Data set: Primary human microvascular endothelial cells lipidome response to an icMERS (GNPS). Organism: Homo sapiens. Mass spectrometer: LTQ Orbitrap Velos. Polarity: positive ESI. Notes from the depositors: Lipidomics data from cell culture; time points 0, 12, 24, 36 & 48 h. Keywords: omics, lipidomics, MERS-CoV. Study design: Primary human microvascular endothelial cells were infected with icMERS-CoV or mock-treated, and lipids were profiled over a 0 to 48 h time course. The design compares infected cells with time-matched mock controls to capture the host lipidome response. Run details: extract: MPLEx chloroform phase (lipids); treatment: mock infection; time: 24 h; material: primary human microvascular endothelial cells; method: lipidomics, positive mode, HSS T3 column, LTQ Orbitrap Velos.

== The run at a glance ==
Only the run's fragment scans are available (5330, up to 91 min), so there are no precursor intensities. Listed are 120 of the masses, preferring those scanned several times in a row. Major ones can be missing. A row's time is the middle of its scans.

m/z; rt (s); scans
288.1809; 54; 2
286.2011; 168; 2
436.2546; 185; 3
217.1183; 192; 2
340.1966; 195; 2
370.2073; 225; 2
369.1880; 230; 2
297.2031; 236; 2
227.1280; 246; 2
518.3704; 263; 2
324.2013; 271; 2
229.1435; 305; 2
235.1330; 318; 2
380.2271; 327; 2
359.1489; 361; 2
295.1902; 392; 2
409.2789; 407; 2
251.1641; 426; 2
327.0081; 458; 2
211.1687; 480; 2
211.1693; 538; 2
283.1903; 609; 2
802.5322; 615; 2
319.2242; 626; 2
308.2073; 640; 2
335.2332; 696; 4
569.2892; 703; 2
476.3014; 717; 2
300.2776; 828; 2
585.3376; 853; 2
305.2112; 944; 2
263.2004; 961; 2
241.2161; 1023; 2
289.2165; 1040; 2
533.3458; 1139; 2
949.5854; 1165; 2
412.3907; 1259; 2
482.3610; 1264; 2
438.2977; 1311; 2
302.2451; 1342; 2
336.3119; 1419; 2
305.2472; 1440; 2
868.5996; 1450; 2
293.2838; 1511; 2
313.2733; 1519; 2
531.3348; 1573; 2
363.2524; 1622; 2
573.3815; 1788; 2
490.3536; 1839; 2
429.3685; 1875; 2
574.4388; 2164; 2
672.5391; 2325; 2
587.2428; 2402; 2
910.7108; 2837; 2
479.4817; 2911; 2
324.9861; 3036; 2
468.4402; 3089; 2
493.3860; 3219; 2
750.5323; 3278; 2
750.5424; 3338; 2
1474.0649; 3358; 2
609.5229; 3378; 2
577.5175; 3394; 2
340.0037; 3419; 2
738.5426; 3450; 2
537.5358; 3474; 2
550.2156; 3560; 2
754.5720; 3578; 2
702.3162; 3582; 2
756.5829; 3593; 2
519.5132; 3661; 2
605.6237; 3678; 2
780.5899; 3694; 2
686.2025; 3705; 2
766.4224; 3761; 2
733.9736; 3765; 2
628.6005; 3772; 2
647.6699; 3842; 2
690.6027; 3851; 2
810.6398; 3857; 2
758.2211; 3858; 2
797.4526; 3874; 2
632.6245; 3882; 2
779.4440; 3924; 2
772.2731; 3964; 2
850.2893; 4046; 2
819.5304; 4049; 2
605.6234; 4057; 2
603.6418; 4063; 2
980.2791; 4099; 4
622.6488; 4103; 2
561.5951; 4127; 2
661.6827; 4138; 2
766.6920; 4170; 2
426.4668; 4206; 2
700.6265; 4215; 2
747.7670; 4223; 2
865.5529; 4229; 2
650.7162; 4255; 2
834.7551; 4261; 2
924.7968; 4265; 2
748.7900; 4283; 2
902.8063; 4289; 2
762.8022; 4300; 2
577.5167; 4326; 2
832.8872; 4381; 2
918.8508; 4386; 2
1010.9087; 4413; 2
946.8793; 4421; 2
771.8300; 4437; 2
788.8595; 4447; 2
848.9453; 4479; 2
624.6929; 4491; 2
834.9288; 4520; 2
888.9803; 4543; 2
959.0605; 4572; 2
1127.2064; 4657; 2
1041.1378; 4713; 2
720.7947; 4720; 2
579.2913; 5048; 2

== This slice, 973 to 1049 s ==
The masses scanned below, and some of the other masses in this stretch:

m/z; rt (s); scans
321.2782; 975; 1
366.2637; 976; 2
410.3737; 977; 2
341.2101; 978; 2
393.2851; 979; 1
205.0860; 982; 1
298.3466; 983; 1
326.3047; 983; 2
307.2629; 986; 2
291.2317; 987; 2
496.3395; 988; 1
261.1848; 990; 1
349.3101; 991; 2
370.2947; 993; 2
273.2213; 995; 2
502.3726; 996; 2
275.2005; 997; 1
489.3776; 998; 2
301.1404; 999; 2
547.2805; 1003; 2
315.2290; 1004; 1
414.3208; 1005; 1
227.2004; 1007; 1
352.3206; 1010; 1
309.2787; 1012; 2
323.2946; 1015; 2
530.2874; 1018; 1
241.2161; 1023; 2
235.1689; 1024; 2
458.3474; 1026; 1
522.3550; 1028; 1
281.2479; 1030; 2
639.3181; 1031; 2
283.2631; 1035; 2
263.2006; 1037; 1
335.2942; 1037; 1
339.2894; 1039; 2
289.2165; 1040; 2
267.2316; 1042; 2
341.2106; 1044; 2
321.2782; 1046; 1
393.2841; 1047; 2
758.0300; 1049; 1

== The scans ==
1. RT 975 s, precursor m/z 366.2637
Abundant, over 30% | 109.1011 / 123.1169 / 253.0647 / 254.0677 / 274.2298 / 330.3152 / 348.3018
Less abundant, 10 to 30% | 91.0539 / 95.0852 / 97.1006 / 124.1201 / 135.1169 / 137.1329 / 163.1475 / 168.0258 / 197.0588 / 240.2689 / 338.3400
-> Ion formula probably C21H36NO4+.

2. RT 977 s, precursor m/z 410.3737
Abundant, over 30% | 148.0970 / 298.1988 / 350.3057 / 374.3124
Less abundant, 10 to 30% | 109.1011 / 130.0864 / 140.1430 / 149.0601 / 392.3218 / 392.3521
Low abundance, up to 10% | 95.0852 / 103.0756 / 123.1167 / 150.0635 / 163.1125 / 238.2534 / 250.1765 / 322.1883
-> By mass alone: 148.0970 C6H14NO3+, 140.1430 C9H18N+, 130.0864 C6H12NO2+, 123.1167 C9H15+, 109.1011 C8H13+, 103.0756 C5H11O2+, 95.0852 C7H11+.

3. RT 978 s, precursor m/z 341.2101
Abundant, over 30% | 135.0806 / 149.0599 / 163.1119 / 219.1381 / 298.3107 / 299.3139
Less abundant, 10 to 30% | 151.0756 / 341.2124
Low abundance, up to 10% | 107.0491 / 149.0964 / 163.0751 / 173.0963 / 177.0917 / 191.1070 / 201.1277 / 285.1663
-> C22H29O3+; most likely C22H28O3 as [M+H]+. No structure assigned.
Peak formulas, by exact mass:
- 341.2124: precursor
- 219.1381: C14H19O2+
- 201.1277: C14H17O+
- 163.1119: C11H15O+
- 163.0751: C10H11O2+
- 151.0756: C9H11O2+
- 149.0964: C10H13O+
- 149.0599: C9H9O2+
- 135.0806: C9H11O+
- 107.0491: C7H7O+

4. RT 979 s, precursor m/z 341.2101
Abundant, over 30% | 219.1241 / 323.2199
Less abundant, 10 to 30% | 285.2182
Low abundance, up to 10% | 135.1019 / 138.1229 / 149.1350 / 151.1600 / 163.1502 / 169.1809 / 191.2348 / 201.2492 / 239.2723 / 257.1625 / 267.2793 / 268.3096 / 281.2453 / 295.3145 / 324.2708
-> The ion is C22H29O3+. A better scan would help confirm this. Much of the strong signal is not assigned to this ion.

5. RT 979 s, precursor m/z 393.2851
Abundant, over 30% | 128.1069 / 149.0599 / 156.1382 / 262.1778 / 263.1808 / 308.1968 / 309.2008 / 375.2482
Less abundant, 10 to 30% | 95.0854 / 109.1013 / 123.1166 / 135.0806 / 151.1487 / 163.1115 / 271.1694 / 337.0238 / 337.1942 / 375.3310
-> By mass alone: 163.1115 C11H15O+, 156.1382 C9H18NO+, 151.1487 C11H19+, 135.0806 C9H11O+, 128.1069 C7H14NO+, 123.1166 C9H15+, 109.1013 C8H13+, 95.0854 C7H11+.

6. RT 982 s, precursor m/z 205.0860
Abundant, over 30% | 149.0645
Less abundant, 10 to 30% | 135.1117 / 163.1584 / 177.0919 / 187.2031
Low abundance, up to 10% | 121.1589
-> Ion formula probably C12H13O3+. A better scan would help confirm this. Much of the strong signal is not assigned to this ion.

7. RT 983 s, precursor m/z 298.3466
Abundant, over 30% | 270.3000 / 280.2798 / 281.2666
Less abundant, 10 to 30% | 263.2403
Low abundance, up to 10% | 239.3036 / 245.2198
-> Ion formula probably C20H44N+. A better scan would help confirm this. Much of the strong signal is not assigned to this ion.

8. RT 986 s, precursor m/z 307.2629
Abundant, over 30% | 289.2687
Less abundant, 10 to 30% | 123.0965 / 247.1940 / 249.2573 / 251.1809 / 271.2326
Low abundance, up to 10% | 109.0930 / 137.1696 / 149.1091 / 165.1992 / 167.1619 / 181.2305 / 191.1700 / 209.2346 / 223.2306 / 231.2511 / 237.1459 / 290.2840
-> Ion formula probably C20H35O2+. Much of the strong signal is not assigned to this ion.

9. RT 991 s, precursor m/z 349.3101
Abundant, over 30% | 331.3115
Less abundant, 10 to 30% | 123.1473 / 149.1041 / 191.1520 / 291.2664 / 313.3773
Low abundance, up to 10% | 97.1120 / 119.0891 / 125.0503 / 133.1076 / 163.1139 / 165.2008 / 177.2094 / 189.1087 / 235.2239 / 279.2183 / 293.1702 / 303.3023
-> The ion is C23H41O2+. A better scan would help confirm this. Much of the strong signal is not assigned to this ion.

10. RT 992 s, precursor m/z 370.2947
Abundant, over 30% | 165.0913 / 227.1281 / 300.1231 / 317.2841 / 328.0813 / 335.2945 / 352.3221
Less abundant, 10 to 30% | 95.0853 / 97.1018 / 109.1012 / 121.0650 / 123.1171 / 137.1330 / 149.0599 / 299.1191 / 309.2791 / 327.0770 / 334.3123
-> The ion is C21H40NO4+. A better scan would help confirm this.

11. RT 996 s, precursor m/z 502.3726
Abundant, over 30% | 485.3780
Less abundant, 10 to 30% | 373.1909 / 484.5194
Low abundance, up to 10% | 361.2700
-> The ion is C27H52NO7+. A better scan would help confirm this. Much of the strong signal is not assigned to this ion.

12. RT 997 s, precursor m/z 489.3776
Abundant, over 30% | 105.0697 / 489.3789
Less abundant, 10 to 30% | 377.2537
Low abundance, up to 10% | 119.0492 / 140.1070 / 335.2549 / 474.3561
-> Candidate ion formulas, none certain: C27H53O7+ 0.74. If right, neutral C27H52O7, [M+H]+. Under C27H53O7+: fragment formulas: 377.2537 C19H37O7+, 119.0492 C8H7O+, 105.0697 C8H9+.

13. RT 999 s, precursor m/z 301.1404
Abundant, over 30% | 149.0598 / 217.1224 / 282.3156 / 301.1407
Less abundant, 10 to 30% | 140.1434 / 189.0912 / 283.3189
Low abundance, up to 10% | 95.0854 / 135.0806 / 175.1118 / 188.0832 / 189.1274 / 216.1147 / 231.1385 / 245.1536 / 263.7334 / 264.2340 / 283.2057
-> Ion formula probably C16H22NaO4+. A better scan would help confirm this.
Peak formulas, by exact mass:
- 301.1407: precursor
- 231.1385: C15H19O2+ (CH3NaO2 lost)
- 217.1224: C14H17O2+ (C2H5NaO2 lost)
- 189.1274: C13H17O+
- 189.0912: C12H13O2+
- 175.1118: C12H15O+
- 149.0598: C9H9O2+
- 135.0806: C9H11O+
- 95.0854: C7H11+

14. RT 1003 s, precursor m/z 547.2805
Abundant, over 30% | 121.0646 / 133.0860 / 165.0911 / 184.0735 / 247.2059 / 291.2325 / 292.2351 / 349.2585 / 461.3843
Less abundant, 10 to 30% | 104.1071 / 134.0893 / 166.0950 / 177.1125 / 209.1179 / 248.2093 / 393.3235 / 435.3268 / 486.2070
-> By mass alone: 133.0860 C6H13O3+, 121.0646 C8H9O+, 104.1071 C5H14NO+. Often a marker: 133.0860 (polyethylene glycol unit), 104.1071 (choline); isomers are possible.

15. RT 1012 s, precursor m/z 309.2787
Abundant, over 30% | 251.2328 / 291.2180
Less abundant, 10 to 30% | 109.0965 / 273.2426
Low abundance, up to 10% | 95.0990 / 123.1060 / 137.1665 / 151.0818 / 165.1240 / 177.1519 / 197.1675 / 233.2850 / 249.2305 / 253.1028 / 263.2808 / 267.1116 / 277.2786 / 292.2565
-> The ion is C20H37O2+. A better scan would help confirm this. Much of the strong signal is not assigned to this ion.

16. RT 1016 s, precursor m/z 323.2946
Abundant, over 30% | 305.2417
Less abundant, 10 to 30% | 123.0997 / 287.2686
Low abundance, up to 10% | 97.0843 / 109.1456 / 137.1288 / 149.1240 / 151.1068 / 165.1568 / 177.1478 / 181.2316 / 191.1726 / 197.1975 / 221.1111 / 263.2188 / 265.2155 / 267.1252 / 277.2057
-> The ion is C21H39O2+. A better scan would help confirm this. Much of the strong signal is not assigned to this ion.

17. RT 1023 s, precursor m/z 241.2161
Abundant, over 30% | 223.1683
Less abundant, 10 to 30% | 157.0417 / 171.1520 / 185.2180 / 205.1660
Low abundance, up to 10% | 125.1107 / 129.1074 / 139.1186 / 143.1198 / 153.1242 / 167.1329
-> The ion is C15H29O2+. A better scan would help confirm this. Much of the strong signal is not assigned to this ion.

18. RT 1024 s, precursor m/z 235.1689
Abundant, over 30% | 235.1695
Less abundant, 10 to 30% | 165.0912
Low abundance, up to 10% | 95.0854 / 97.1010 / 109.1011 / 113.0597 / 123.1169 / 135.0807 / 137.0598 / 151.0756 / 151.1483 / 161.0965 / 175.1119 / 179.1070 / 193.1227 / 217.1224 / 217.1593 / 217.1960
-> The ion is C15H23O2+.
Peak formulas, by exact mass:
- 235.1695: precursor
- 217.1593: C15H21O+ (H2O lost)
- 193.1227: C12H17O2+ (C3H6 lost)
- 179.1070: C11H15O2+ (C4H8 lost)
- 175.1119: C12H15O+ (C3H8O lost)
- 165.0912: C10H13O2+ (C5H10 lost)
- 161.0965: C11H13O+ (C4H10O lost)
- 151.1483: C11H19+ (C4H4O2 lost)
- 151.0756: C9H11O2+ (C6H12 lost)
- 137.0598: C8H9O2+ (C7H14 lost)
- 135.0807: C9H11O+
- 123.1169: C9H15+
- 113.0597: C6H9O2+
- 109.1011: C8H13+
- 97.1010: C7H13+
- 95.0854: C7H11+

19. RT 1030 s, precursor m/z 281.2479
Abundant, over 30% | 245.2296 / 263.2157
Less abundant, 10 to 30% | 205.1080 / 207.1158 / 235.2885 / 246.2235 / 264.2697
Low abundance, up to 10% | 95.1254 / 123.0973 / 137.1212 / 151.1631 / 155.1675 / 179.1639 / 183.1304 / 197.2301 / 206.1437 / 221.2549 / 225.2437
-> The ion is C18H33O2+. A better scan would help confirm this. Much of the strong signal is not assigned to this ion.

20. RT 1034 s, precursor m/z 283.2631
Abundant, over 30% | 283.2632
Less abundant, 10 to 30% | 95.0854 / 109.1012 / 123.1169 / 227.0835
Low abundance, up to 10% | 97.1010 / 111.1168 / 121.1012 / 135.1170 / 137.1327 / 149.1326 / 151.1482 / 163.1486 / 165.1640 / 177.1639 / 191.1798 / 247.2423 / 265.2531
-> C18H35O2+; most likely C18H34O2 as [M+H]+. No structure assigned.
Peak formulas, by exact mass:
- 283.2632: precursor
- 265.2531: C18H33O+ (H2O lost)
- 247.2423: C18H31+ (2 H2O lost)
- 165.1640: C12H21+
- 151.1482: C11H19+
- 149.1326: C11H17+
- 137.1327: C10H17+
- 135.1170: C10H15+
- 123.1169: C9H15+
- 121.1012: C9H13+
- 111.1168: C8H15+
- 109.1012: C8H13+
- 97.1010: C7H13+
- 95.0854: C7H11+

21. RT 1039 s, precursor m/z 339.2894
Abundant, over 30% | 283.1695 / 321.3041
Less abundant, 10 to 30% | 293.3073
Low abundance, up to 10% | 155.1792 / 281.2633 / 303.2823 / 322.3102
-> The ion is C21H39O3+. A better scan would help confirm this. Much of the strong signal is not assigned to this ion.

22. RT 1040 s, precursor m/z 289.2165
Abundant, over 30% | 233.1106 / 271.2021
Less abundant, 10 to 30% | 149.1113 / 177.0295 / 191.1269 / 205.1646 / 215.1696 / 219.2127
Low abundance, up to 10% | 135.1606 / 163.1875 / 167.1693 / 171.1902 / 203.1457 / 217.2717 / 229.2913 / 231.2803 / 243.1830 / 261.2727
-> Ion formula probably C19H29O2+. A better scan would help confirm this.

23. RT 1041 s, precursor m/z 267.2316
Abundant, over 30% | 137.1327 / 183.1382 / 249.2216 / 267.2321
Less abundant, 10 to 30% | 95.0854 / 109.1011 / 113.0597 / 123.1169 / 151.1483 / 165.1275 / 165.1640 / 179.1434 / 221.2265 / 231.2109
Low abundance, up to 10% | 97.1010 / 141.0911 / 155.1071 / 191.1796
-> C17H31O2+; most likely C17H30O2 as [M+H]+. No structure assigned.
Peak formulas, by exact mass:
- 267.2321: precursor
- 249.2216: C17H29O+ (H2O lost)
- 231.2109: C17H27+ (2 H2O lost)
- 221.2265: C16H29+ (CH2O2 lost)
- 191.1796: C14H23+ (C3H8O2 lost)
- 183.1382: C11H19O2+ (C6H12 lost)
- 179.1434: C12H19O+ (C5H12O lost)
- 165.1640: C12H21+
- 165.1275: C11H17O+
- 155.1071: C9H15O2+
- 151.1483: C11H19+
- 141.0911: C8H13O2+
- 137.1327: C10H17+
- 123.1169: C9H15+
- 113.0597: C6H9O2+
- 109.1011: C8H13+
- 97.1010: C7H13+
- 95.0854: C7H11+
Candidates for C17H30O2 [M+H]+, with the chance of each:
- 0.22 4-dodecyl-2-methyl-2H-furan-5-one, CCCCCCCCCCCCC1=CC(C)OC1=O
- 0.07 Capensifuranone, CCCC(C)CC(C)CC(C)C1OC(=O)C(C)=C1C
- 0.06 2-heptyl-4-hexyl-2H-furan-5-one, CCCCCCCC1C=C(CCCCCC)C(=O)O1
- 0.65 something else

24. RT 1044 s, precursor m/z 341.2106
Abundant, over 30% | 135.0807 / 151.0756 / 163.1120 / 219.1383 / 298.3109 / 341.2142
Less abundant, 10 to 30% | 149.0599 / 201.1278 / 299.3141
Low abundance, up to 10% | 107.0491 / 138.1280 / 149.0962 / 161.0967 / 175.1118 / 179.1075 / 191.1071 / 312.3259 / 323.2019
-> The ion is C22H29O3+.
Peak formulas, by exact mass:
- 341.2142: precursor
- 219.1383: C14H19O2+
- 201.1278: C14H17O+
- 191.1071: C12H15O2+
- 179.1075: C11H15O2+
- 175.1118: C12H15O+
- 163.1120: C11H15O+
- 151.0756: C9H11O2+
- 149.0962: C10H13O+
- 149.0599: C9H9O2+
- 135.0807: C9H11O+
- 107.0491: C7H7O+

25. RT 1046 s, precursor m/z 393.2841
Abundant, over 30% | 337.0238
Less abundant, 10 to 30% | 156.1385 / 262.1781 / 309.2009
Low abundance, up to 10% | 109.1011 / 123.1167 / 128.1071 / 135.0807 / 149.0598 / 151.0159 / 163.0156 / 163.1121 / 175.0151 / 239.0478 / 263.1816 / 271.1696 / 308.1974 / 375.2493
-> By mass alone: 156.1385 C9H18NO+, 128.1071 C7H14NO+, 123.1167 C9H15+.

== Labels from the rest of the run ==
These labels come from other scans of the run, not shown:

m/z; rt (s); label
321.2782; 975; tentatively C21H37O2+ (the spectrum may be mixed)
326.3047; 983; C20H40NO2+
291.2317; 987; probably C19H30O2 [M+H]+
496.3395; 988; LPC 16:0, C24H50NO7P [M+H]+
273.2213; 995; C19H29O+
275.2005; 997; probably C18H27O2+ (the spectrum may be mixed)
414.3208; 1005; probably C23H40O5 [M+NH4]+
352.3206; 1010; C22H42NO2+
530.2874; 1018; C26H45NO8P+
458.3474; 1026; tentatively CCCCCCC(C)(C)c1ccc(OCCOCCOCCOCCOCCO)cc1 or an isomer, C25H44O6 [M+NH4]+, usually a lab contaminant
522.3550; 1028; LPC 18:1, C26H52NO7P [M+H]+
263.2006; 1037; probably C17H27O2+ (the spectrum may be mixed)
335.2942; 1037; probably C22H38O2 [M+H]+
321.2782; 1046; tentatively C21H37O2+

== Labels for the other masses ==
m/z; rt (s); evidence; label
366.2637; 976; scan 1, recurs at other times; tentatively C21H36NO4+ (perhaps background, or a peak's tail)
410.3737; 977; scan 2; unlabelled
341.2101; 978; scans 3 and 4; probably C22H28O3 [M+H]+
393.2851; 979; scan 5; unlabelled
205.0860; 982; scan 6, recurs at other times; tentatively C12H13O3+ (the spectrum may be mixed) (perhaps background, or a peak's tail)
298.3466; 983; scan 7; tentatively C20H44N+ (the spectrum may be mixed)
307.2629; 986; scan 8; tentatively C20H35O2+ (the spectrum may be mixed)
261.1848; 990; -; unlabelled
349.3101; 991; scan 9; probably C23H41O2+ (the spectrum may be mixed)
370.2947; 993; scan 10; probably C21H40NO4+
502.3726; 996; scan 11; probably C27H52NO7+ (the spectrum may be mixed)
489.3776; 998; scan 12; unlabelled
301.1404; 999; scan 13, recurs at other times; tentatively C16H22NaO4+ (perhaps background, or a peak's tail)
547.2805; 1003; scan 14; unlabelled
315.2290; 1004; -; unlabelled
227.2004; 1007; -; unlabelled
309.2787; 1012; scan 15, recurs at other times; probably C20H37O2+ (the spectrum may be mixed) (perhaps background, or a peak's tail)
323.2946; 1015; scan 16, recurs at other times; probably C21H39O2+ (the spectrum may be mixed) (perhaps background, or a peak's tail)
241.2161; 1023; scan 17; probably C15H29O2+ (the spectrum may be mixed)
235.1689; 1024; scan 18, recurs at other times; C15H23O2+ (perhaps background, or a peak's tail)
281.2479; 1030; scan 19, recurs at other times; probably C18H33O2+ (the spectrum may be mixed) (perhaps background, or a peak's tail)
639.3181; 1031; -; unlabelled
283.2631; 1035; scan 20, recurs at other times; probably C18H34O2 [M+H]+ (perhaps background, or a peak's tail)
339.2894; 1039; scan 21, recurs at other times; probably C21H39O3+ (the spectrum may be mixed) (perhaps background, or a peak's tail)
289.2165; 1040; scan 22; tentatively C19H29O2+
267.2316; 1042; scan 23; probably C17H30O2 [M+H]+
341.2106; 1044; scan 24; C22H29O3+
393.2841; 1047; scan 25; unlabelled
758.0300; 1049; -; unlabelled